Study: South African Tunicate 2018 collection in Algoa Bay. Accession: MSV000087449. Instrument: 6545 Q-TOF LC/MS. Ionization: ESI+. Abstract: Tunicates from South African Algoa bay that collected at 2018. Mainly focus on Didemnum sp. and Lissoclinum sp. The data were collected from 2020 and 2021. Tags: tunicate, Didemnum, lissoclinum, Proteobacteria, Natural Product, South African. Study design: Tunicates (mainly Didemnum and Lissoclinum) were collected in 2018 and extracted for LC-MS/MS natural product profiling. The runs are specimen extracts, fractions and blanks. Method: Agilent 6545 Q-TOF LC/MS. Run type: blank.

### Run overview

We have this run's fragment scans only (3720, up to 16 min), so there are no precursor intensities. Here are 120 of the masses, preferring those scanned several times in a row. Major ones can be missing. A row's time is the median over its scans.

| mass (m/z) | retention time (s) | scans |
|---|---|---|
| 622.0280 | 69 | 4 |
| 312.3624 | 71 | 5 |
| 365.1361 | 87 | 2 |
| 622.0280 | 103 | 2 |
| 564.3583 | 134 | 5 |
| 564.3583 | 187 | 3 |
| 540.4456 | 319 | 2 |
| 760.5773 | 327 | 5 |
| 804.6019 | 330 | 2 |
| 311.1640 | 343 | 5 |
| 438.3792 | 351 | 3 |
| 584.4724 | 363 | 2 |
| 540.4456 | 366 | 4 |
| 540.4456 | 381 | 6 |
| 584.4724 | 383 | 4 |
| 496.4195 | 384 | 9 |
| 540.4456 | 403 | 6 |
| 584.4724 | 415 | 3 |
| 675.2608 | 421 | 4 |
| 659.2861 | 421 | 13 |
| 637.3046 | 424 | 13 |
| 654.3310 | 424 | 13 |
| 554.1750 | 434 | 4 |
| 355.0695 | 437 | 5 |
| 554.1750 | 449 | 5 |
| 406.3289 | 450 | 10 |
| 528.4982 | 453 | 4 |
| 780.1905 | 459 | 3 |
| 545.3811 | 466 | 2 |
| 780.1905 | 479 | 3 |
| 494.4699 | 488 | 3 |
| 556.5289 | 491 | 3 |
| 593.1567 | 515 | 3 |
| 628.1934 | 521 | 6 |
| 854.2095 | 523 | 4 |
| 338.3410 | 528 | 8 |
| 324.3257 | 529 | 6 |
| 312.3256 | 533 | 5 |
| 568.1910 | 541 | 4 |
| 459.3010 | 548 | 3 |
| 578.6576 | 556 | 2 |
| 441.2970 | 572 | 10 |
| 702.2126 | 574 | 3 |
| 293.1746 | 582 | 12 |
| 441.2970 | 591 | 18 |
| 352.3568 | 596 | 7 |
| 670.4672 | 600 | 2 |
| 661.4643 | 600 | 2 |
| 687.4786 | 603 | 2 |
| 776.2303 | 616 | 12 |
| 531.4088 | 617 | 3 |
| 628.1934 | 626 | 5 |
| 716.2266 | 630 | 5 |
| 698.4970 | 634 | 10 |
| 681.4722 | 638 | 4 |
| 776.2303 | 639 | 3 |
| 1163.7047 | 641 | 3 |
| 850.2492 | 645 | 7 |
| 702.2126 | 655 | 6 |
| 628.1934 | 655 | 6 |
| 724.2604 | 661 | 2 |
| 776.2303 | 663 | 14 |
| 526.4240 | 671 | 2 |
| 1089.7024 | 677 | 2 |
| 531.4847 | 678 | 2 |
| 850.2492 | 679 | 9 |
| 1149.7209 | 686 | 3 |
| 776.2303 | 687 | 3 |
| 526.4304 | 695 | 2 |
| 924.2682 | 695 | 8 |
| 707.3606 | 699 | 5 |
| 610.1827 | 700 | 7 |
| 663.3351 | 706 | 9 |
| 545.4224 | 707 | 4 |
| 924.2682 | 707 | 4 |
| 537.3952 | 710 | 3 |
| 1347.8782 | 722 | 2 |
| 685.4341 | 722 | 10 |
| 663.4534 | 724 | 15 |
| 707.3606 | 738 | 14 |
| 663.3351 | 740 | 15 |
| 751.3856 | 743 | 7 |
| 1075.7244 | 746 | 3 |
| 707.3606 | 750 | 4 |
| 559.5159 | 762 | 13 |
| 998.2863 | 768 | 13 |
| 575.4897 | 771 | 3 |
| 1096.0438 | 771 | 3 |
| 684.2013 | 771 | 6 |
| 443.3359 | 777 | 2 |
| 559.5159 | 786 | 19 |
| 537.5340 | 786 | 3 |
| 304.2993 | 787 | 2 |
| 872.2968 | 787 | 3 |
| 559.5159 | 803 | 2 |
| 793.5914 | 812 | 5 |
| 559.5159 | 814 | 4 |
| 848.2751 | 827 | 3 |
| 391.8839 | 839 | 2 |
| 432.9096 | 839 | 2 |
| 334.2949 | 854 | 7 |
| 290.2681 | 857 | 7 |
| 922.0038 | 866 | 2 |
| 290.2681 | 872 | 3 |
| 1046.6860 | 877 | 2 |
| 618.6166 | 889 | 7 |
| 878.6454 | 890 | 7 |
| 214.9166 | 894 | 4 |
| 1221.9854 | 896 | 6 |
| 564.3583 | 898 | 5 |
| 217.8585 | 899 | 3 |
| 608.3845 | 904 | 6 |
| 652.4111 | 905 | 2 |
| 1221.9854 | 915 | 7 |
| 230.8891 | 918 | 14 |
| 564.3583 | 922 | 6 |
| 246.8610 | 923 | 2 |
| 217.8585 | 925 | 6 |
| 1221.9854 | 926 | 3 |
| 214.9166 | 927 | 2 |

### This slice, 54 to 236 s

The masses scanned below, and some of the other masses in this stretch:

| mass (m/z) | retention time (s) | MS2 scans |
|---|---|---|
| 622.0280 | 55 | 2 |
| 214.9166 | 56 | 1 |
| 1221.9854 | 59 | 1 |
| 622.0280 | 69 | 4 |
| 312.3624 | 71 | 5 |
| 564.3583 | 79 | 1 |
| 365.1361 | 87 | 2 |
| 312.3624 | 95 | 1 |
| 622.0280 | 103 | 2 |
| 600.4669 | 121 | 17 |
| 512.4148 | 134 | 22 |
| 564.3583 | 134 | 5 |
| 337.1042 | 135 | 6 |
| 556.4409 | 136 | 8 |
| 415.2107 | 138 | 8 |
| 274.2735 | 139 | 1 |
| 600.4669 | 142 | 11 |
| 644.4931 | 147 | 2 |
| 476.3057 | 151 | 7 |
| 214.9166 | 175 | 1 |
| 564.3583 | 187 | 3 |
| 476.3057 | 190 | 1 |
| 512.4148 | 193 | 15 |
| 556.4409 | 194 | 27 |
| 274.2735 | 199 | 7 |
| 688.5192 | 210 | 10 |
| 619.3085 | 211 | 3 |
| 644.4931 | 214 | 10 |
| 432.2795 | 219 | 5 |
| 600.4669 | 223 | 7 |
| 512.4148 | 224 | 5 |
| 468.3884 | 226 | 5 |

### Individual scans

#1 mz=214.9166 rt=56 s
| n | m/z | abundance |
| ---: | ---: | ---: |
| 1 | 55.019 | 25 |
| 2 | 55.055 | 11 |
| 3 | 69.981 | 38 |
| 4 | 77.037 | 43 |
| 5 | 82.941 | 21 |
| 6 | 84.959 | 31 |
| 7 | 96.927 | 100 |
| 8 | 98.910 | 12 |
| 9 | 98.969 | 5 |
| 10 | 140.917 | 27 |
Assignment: Likely inorganic or metal-containing ion. Confidence 0.65.

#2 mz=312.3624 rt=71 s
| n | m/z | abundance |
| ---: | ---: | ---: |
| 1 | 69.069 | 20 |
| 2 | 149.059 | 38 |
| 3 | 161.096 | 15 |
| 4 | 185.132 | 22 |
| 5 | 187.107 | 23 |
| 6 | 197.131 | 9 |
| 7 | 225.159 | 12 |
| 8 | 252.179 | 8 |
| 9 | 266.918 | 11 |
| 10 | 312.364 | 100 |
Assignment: Best ion formula, uncertain: C21H46N+. This scan alone may not settle the call. Some main peaks are unassigned, so the spectrum may be mixed.

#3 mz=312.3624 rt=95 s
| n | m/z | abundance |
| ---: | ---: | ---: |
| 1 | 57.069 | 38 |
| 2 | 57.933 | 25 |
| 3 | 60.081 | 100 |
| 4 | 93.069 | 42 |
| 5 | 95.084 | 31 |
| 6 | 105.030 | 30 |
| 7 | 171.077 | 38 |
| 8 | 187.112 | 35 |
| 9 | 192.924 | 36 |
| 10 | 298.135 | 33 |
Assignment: Best ion formula, uncertain: C21H46N+. Some main peaks are unassigned, so the spectrum may be mixed.

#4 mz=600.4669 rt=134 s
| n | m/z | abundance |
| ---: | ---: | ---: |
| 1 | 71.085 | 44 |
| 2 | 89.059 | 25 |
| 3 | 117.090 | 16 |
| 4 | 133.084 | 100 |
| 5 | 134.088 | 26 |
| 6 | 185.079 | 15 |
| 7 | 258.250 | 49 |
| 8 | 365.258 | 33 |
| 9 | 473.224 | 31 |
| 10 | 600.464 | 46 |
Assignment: Ion formula C30H66NO10+; adduct and structure open. Some main peaks are unassigned, so the spectrum may be mixed.

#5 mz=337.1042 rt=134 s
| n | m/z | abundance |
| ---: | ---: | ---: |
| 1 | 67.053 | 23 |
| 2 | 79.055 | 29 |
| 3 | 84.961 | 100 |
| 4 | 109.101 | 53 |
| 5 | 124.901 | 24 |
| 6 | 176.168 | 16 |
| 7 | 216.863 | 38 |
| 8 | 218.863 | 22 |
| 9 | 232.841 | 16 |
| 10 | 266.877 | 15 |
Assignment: Fragments with one fitting formula: 109.101 C8H13+, 79.055 C6H7+.

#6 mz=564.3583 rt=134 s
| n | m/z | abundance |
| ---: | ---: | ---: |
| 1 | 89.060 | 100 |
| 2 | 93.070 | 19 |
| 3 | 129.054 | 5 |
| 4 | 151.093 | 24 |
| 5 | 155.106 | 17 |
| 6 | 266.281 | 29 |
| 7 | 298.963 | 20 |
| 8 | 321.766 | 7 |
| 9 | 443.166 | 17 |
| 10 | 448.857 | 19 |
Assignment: [M+NH4]+ of C24H50O13, probably dodecaethylene glycol, OCCOCCOCCOCCOCCOCCOCCOCCOCCOCCOCCOCCO.

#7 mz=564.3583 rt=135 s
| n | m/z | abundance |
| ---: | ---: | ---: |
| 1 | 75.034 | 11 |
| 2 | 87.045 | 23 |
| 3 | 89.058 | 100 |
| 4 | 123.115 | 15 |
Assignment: Best ion formula, uncertain: C24H54NO13+.

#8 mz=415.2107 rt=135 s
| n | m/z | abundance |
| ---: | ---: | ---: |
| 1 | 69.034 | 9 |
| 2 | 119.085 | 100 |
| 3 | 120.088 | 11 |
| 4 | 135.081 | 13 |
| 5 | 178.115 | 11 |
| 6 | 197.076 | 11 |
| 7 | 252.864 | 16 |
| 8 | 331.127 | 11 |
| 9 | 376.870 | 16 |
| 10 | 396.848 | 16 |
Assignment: Best ion formula, uncertain: C24H31O6+. Confidence 0.76.
Structure candidates for C24H30O6 [M+H]+, most likely first: Austinoneol, C=C1C2(C)CC3=C(C)C4(C=CC(=O)OC4(C)C)CCC3(C)C1(C(=O)OC)C(=O)C2O 14% | Dimethyldibenzylidene sorbitol, Cc1ccc(C2OC3COC(c4ccc(C)c(C)c4)OC3C(C(O)CO)O2)cc1C 4% | something else 82%
Annotated peaks: m/z 135.081 C9H11O+ | m/z 119.085 C9H11+ | m/z 69.034 C4H5O+

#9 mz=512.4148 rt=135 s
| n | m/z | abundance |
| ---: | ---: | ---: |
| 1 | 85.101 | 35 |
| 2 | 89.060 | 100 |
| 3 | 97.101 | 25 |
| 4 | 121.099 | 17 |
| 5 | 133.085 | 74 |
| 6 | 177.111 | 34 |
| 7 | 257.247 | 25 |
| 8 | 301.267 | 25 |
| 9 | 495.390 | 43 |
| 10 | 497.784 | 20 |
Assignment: Tentatively Dodecylheptaglycol, CCCCCCCCCCCCOCCOCCOCCOCCOCCOCCOCCO or a related isomer (C26H54O8, [M+NH4]+). Confidence 0.57. Likely class: Organooxygen compounds. This scan alone may not settle the call.
Annotated peaks: m/z 495.390 C26H55O8+ loss of NH3 | m/z 257.247 C16H33O2+ | m/z 133.085 C6H13O3+ | m/z 97.101 C7H13+ | m/z 89.060 C4H9O2+ | m/z 85.101 C6H13+

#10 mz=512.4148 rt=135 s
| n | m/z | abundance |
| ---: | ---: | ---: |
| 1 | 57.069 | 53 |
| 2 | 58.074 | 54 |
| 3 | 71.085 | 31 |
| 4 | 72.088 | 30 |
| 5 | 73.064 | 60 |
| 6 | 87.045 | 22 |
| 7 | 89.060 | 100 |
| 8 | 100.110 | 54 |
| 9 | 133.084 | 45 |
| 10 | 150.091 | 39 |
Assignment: Best ion formula, uncertain: C26H58NO8+.

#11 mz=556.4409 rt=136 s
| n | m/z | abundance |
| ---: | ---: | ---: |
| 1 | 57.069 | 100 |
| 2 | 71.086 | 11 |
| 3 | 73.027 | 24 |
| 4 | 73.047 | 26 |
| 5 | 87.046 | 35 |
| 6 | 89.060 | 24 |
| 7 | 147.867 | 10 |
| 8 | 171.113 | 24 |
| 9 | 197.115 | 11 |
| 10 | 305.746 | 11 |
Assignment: Best ion formula, uncertain: C28H62NO9+. Confidence 0.70.
Structure candidates for C28H58O9 [M+NH4]+, most likely first: Octaethylene glycol monododecyl ether, CCCCCCCCCCCCOCCOCCOCCOCCOCCOCCOCCOCCO 35% | something else 65%
Annotated peaks: m/z 89.060 C4H9O2+ | m/z 73.027 C3H5O2+ | m/z 71.086 C5H11+ | m/z 57.069 C4H9+

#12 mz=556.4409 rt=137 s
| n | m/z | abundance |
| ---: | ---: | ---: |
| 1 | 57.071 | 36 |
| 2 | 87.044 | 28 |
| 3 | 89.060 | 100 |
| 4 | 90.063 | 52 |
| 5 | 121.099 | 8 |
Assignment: Tentatively Octaethylene glycol monododecyl ether, CCCCCCCCCCCCOCCOCCOCCOCCOCCOCCOCCOCCO or a related isomer (C28H58O9, [M+NH4]+). Confidence 0.69. Likely class: Organooxygen compounds. This scan alone may not settle the call.
Annotated peaks: m/z 89.060 C4H9O2+ | m/z 87.044 C4H7O2+

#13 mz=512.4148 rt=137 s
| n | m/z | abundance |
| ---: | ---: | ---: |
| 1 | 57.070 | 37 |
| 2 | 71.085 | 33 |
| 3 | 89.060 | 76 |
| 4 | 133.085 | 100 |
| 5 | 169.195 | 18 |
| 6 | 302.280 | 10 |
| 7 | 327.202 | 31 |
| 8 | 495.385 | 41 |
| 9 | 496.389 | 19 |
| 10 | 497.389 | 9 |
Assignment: Tentatively Dodecylheptaglycol, CCCCCCCCCCCCOCCOCCOCCOCCOCCOCCOCCO or a related isomer (C26H54O8, [M+NH4]+). Confidence 0.59. Likely class: Organooxygen compounds.
Annotated peaks: m/z 327.202 C14H31O8+ | m/z 169.195 C12H25+ | m/z 133.085 C6H13O3+ | m/z 89.060 C4H9O2+ | m/z 71.085 C5H11+ | m/z 57.070 C4H9+

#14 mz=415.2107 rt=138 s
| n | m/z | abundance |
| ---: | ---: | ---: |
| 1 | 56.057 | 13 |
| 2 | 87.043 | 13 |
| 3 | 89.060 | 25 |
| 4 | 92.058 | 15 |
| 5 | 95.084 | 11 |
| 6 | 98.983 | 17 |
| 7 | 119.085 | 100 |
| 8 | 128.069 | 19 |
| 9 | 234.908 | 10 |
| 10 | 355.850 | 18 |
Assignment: Ion formula C24H31O6+; adduct and structure open. This scan alone may not settle the call. Confidence 0.92.
Annotated peaks: m/z 119.085 C9H11+

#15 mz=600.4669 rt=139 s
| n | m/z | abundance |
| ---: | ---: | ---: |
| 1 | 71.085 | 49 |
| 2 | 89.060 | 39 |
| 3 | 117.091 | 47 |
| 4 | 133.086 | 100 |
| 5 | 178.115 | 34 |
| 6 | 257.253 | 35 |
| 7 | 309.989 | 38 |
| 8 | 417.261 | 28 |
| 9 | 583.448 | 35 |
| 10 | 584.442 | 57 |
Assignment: Likely Polidocanol, CCCCCCCCCCCCOCCOCCOCCOCCOCCOCCOCCOCCOCCO or a close isomer (C30H62O10, [M+NH4]+).

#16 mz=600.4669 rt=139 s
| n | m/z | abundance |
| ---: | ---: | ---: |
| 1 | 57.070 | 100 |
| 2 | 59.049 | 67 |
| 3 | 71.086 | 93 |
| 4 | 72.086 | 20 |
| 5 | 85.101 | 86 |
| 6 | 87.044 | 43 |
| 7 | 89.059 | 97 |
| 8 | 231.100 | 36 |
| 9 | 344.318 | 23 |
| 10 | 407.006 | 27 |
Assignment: Likely Polidocanol, CCCCCCCCCCCCOCCOCCOCCOCCOCCOCCOCCOCCOCCO or a close isomer (C30H62O10, [M+NH4]+). Confidence 0.82. Likely class: Organooxygen compounds.
Annotated peaks: m/z 231.100 C14H15O3+ | m/z 89.059 C4H9O2+ | m/z 87.044 C4H7O2+ | m/z 85.101 C6H13+ | m/z 71.086 C5H11+ | m/z 59.049 C3H7O+ | m/z 57.070 C4H9+

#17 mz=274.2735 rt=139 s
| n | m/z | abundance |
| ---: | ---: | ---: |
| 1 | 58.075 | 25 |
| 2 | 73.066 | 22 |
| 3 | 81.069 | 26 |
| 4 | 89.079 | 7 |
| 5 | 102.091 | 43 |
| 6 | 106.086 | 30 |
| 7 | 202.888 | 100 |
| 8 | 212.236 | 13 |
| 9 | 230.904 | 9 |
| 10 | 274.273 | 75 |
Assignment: Best ion formula, uncertain: C16H36NO2+.

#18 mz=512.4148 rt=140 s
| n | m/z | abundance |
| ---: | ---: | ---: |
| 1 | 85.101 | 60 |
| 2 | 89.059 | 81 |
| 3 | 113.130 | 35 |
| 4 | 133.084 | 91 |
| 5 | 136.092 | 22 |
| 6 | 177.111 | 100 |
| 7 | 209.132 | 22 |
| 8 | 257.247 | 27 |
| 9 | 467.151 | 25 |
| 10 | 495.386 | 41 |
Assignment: Tentatively Dodecylheptaglycol, CCCCCCCCCCCCOCCOCCOCCOCCOCCOCCOCCO or a related isomer (C26H54O8, [M+NH4]+). This scan alone may not settle the call. Confidence 0.58.
Annotated peaks: m/z 257.247 C16H33O2+ | m/z 209.132 C16H17+ | m/z 177.111 C8H17O4+ | m/z 89.059 C4H9O2+ | m/z 85.101 C6H13+

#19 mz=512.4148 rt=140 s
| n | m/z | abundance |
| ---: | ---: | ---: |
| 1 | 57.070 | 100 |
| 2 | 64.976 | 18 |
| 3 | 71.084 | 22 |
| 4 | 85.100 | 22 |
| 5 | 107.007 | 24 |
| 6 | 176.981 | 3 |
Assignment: Best ion formula, uncertain: C26H58NO8+. Confidence 0.55.
Structure candidates for C26H54O8 [M+NH4]+, most likely first: Dodecylheptaglycol, CCCCCCCCCCCCOCCOCCOCCOCCOCCOCCOCCO 39% | something else 61%
Annotated peaks: m/z 57.070 C4H9+

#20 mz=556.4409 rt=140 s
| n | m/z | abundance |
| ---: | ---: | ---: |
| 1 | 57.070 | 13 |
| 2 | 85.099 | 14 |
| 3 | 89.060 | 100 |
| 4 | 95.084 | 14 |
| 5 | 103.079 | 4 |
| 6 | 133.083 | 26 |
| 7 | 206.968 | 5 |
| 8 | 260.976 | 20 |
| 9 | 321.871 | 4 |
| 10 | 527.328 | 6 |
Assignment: Tentatively Octaethylene glycol monododecyl ether, CCCCCCCCCCCCOCCOCCOCCOCCOCCOCCOCCOCCO or a related isomer (C28H58O9, [M+NH4]+). Confidence 0.70. Likely class: Organooxygen compounds. This scan alone may not settle the call.
Annotated peaks: m/z 89.060 C4H9O2+ | m/z 57.070 C4H9+

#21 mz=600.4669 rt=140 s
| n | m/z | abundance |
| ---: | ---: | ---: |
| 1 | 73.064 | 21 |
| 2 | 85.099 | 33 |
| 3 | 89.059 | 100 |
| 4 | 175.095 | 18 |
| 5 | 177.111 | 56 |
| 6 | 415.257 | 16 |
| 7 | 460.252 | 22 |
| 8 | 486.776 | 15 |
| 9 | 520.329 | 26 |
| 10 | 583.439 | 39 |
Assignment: Likely Polidocanol, CCCCCCCCCCCCOCCOCCOCCOCCOCCOCCOCCOCCOCCO or a close isomer (C30H62O10, [M+NH4]+). Confidence 0.87. Likely class: Organooxygen compounds.
Annotated peaks: m/z 583.439 C30H63O10+ loss of NH3 | m/z 177.111 C8H17O4+ | m/z 89.059 C4H9O2+ | m/z 73.064 C4H9O+

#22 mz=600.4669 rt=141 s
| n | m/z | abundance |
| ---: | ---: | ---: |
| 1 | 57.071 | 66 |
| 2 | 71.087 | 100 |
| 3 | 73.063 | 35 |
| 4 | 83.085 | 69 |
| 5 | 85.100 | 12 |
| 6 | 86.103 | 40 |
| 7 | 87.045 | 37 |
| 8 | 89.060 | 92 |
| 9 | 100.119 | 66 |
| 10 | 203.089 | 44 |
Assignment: Ion formula C30H66NO10+; adduct and structure open.

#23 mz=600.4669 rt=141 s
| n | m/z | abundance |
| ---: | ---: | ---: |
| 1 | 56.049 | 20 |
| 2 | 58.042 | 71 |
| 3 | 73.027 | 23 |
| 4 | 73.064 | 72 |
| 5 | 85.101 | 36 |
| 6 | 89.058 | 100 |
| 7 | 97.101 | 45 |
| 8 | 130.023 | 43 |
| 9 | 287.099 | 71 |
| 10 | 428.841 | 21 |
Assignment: Ion formula C30H66NO10+; adduct and structure open. This scan alone may not settle the call.

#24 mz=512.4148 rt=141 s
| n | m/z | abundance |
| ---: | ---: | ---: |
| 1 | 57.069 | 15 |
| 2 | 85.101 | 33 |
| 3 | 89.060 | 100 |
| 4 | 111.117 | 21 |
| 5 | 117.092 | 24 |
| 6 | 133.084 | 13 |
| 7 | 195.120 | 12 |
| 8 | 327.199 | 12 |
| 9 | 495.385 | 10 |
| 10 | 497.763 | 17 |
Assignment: Tentatively Dodecylheptaglycol, CCCCCCCCCCCCOCCOCCOCCOCCOCCOCCOCCO or a related isomer (C26H54O8, [M+NH4]+). Confidence 0.58. Likely class: Organooxygen compounds. This scan alone may not settle the call.
Annotated peaks: m/z 111.117 C8H15+ | m/z 89.060 C4H9O2+ | m/z 85.101 C6H13+

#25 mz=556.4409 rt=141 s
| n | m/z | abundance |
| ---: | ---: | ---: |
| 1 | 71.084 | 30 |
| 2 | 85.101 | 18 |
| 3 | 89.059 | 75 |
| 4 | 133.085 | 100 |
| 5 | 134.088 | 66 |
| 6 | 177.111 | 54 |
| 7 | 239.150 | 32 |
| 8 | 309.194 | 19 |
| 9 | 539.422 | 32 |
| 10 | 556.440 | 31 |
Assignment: Likely Octaethylene glycol monododecyl ether, CCCCCCCCCCCCOCCOCCOCCOCCOCCOCCOCCOCCO or a close isomer (C28H58O9, [M+NH4]+).

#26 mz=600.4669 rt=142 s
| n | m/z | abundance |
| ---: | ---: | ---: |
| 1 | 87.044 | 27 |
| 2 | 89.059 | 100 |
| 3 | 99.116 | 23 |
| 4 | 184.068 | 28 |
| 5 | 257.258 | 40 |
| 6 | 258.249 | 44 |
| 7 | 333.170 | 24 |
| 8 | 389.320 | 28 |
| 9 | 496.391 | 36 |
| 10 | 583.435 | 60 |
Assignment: Tentatively Polidocanol, CCCCCCCCCCCCOCCOCCOCCOCCOCCOCCOCCOCCOCCO or a related isomer (C30H62O10, [M+NH4]+).

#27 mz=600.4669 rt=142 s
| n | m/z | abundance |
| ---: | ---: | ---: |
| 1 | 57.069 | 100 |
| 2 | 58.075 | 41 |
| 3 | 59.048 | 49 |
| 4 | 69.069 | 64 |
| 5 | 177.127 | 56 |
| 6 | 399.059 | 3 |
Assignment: Tentatively Polidocanol, CCCCCCCCCCCCOCCOCCOCCOCCOCCOCCOCCOCCOCCO or a related isomer (C30H62O10, [M+NH4]+). Confidence 0.56.
Annotated peaks: m/z 177.127 C12H17O+ | m/z 69.069 C5H9+ | m/z 59.048 C3H7O+ | m/z 57.069 C4H9+

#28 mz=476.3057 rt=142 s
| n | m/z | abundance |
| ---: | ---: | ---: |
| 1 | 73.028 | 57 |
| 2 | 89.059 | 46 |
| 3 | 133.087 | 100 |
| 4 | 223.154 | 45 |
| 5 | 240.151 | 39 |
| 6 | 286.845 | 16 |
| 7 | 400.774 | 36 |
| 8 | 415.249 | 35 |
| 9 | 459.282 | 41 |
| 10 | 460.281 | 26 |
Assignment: Best ion formula, uncertain: C20H46NO11+.

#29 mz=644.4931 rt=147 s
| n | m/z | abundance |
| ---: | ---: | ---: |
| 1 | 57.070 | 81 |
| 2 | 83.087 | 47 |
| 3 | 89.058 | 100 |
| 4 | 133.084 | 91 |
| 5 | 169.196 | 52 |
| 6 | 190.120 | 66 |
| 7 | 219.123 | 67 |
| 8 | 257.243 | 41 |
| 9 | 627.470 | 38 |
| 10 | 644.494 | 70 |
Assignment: Best ion formula, uncertain: C32H70NO11+.

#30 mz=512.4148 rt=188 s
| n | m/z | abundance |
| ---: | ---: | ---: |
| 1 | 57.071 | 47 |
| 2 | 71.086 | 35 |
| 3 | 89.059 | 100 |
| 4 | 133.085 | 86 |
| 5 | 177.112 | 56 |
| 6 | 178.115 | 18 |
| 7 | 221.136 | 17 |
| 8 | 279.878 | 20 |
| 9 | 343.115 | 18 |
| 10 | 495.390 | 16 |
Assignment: Ion C26H58NO8+, likely [M+NH4]+ of C26H54O8; structure open. This scan alone may not settle the call. Confidence 0.75.
Structure candidates for C26H54O8 [M+NH4]+, most likely first: Dodecylheptaglycol, CCCCCCCCCCCCOCCOCCOCCOCCOCCOCCOCCO 35% | CCCCCCOCCOCCOCCOCCOCCOCCOCCOCCCCCC 3% | CCCCCCCOCCOCCOCCOCCOCCOCCOCCOCCCCC 3% | something else 59%
Annotated peaks: m/z 495.390 C26H55O8+ loss of NH3 | m/z 177.112 C8H17O4+ | m/z 89.059 C4H9O2+ | m/z 71.086 C5H11+ | m/z 57.071 C4H9+

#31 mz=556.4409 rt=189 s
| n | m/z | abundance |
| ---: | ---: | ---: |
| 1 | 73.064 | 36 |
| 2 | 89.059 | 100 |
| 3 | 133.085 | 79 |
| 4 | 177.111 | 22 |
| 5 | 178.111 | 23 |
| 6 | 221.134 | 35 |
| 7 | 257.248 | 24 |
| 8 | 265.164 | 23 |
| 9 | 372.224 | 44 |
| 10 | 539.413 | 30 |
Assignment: Ion formula C28H62NO9+; adduct and structure open.

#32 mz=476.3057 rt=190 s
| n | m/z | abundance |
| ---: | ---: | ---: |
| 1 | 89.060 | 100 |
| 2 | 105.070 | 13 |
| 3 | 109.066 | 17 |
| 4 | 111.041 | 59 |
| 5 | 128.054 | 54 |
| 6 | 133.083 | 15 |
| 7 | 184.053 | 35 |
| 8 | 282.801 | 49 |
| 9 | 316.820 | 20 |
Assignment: [M+NH4]+ of C20H42O11, probably decaethylene glycol, OCCOCCOCCOCCOCCOCCOCCOCCOCCOCCO. Some main peaks are unassigned, so the spectrum may be mixed.

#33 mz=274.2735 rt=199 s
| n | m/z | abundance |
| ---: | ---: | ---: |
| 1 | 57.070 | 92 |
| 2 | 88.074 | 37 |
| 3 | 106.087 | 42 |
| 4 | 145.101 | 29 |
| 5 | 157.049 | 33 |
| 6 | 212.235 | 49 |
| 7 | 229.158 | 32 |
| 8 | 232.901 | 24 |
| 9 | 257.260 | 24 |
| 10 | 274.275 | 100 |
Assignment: Ion formula C16H36NO2+; adduct and structure open. Some main peaks are unassigned, so the spectrum may be mixed.

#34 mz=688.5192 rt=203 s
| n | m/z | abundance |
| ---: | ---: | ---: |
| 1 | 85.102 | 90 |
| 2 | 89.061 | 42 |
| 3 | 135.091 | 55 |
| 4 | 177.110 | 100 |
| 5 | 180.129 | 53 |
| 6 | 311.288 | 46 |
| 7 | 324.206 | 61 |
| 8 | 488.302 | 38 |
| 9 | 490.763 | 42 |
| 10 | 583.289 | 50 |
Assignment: Best ion formula, uncertain: C34H74NO12+. This scan alone may not settle the call. Some main peaks are unassigned, so the spectrum may be mixed.

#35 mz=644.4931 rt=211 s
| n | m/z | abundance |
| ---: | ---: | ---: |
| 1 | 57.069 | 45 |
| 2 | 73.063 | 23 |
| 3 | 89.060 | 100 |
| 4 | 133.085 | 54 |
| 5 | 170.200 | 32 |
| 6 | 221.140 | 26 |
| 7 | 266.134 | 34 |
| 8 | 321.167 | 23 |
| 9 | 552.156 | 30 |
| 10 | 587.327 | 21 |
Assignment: Best ion formula, uncertain: C32H70NO11+.

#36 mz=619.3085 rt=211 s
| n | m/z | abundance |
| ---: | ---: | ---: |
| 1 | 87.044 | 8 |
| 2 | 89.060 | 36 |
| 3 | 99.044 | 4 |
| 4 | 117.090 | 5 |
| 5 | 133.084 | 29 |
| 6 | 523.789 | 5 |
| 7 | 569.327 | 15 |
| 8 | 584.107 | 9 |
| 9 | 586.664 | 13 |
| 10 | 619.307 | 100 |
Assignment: Fragments with one fitting formula: 99.044 C5H7O2+, 89.060 C4H9O2+, 87.044 C4H7O2+. Often a marker: 89.060 (polyethylene glycol unit); isomers are possible.

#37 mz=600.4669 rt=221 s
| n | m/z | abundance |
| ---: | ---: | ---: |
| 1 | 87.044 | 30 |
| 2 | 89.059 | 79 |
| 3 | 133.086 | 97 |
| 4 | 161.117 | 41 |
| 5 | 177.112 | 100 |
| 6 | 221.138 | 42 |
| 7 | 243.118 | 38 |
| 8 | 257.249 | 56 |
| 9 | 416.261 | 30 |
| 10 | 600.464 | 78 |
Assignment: Likely Polidocanol, CCCCCCCCCCCCOCCOCCOCCOCCOCCOCCOCCOCCOCCO or a close isomer (C30H62O10, [M+NH4]+). Confidence 0.78. Likely class: Organooxygen compounds.
Annotated peaks: m/z 600.464 C30H66NO10+ precursor | m/z 257.249 C16H33O2+ | m/z 221.138 C10H21O5+ | m/z 177.112 C8H17O4+ | m/z 161.117 C8H17O3+ | m/z 133.086 C6H13O3+ | m/z 89.059 C4H9O2+ | m/z 87.044 C4H7O2+

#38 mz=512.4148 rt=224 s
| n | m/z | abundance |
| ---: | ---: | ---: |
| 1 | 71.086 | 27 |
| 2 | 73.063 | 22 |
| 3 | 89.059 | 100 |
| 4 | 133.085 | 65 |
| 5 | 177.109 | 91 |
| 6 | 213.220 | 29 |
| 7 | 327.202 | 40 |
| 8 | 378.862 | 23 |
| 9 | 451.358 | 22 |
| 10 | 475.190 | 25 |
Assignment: Ion C26H58NO8+, likely [M+NH4]+ of C26H54O8; structure open. This scan alone may not settle the call. Confidence 0.75.
Structure candidates for C26H54O8 [M+NH4]+, most likely first: Dodecylheptaglycol, CCCCCCCCCCCCOCCOCCOCCOCCOCCOCCOCCO 31% | CCCCCCOCCOCCOCCOCCOCCOCCOCCOCCCCCC 3% | something else 66%
Annotated peaks: m/z 327.202 C14H31O8+ | m/z 213.220 C14H29O+ | m/z 133.085 C6H13O3+ | m/z 89.059 C4H9O2+ | m/z 71.086 C5H11+

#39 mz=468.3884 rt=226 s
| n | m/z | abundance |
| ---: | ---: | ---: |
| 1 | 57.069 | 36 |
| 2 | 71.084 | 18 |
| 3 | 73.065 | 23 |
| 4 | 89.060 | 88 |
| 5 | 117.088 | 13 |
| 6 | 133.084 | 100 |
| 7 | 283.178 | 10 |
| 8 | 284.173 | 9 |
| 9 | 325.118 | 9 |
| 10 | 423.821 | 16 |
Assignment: Ion formula C24H54NO7+; adduct and structure open. This scan alone may not settle the call. Some main peaks are unassigned, so the spectrum may be mixed.

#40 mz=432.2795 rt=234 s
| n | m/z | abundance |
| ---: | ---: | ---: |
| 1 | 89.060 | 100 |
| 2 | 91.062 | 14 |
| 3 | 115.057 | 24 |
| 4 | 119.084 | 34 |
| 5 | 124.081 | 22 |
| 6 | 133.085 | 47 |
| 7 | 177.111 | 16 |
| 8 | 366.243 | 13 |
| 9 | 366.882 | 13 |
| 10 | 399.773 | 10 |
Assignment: Tentatively Nonaethylene glycol, OCCOCCOCCOCCOCCOCCOCCOCCOCCO or a related isomer (C18H38O10, [M+NH4]+). This scan alone may not settle the call. Confidence 0.66.
Structure candidates for C18H38O10 [M+NH4]+, most likely first: Nonaethylene glycol, OCCOCCOCCOCCOCCOCCOCCOCCOCCO 23% | something else 77%
Annotated peaks: m/z 133.085 C6H13O3+ | m/z 89.060 C4H9O2+

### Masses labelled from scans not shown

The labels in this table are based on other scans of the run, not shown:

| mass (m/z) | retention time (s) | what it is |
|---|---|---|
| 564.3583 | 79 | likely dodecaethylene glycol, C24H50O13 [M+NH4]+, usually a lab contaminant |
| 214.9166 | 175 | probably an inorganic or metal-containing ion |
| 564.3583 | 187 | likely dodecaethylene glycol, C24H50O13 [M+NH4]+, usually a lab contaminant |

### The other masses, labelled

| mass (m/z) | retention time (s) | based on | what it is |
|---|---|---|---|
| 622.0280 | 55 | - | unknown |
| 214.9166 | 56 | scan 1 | probably an inorganic or metal-containing ion |
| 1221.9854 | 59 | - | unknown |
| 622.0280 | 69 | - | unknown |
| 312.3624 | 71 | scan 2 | tentatively C21H46N+ (the spectrum may be mixed) |
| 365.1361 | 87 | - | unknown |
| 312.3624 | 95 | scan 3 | tentatively C21H46N+ (the spectrum may be mixed) |
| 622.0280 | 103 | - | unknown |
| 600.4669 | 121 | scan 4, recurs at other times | probably C30H66NO10+ (the spectrum may be mixed) (perhaps background, or a peak's tail) |
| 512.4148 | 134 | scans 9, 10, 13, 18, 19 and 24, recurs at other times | tentatively Dodecylheptaglycol or an isomer, C26H54O8 [M+NH4]+, usually a lab contaminant (perhaps background, or a peak's tail) |
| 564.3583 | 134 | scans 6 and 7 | likely dodecaethylene glycol, C24H50O13 [M+NH4]+, usually a lab contaminant |
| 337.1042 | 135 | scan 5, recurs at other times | unknown (perhaps background, or a peak's tail) |
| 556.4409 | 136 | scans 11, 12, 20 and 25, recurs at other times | likely Octaethylene glycol monododecyl ether or an isomer, C28H58O9 [M+NH4]+, usually a lab contaminant (perhaps background, or a peak's tail) |
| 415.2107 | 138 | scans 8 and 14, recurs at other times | tentatively C24H31O6+ (perhaps background, or a peak's tail) |
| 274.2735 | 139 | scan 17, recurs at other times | tentatively C16H36NO2+ (perhaps background, or a peak's tail) |
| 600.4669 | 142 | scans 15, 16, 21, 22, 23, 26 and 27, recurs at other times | likely Polidocanol or an isomer, C30H62O10 [M+NH4]+, usually a lab contaminant (perhaps background, or a peak's tail) |
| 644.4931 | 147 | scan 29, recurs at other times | tentatively C32H70NO11+ (perhaps background, or a peak's tail) |
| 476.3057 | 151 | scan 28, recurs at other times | tentatively C20H46NO11+ (perhaps background, or a peak's tail) |
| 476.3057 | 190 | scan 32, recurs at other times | likely decaethylene glycol, C20H42O11 [M+NH4]+ (the spectrum may be mixed), usually a lab contaminant (perhaps background, or a peak's tail) |
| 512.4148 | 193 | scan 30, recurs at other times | probably C26H54O8 [M+NH4]+ (perhaps background, or a peak's tail) |
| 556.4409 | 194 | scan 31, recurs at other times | probably C28H62NO9+ (perhaps background, or a peak's tail) |
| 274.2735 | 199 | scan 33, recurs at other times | probably C16H36NO2+ (the spectrum may be mixed) (perhaps background, or a peak's tail) |
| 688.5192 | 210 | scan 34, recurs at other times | tentatively C34H74NO12+ (the spectrum may be mixed) (perhaps background, or a peak's tail) |
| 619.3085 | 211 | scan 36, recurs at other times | unknown (perhaps background, or a peak's tail) |
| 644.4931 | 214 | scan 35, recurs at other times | tentatively C32H70NO11+ (perhaps background, or a peak's tail) |
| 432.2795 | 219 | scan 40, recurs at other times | tentatively Nonaethylene glycol or an isomer, C18H38O10 [M+NH4]+, usually a lab contaminant (perhaps background, or a peak's tail) |
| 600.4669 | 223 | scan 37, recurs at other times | likely Polidocanol or an isomer, C30H62O10 [M+NH4]+, usually a lab contaminant (perhaps background, or a peak's tail) |
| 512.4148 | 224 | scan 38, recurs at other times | probably C26H54O8 [M+NH4]+ (perhaps background, or a peak's tail) |
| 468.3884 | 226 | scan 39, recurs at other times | probably C24H54NO7+ (the spectrum may be mixed) (perhaps background, or a peak's tail) |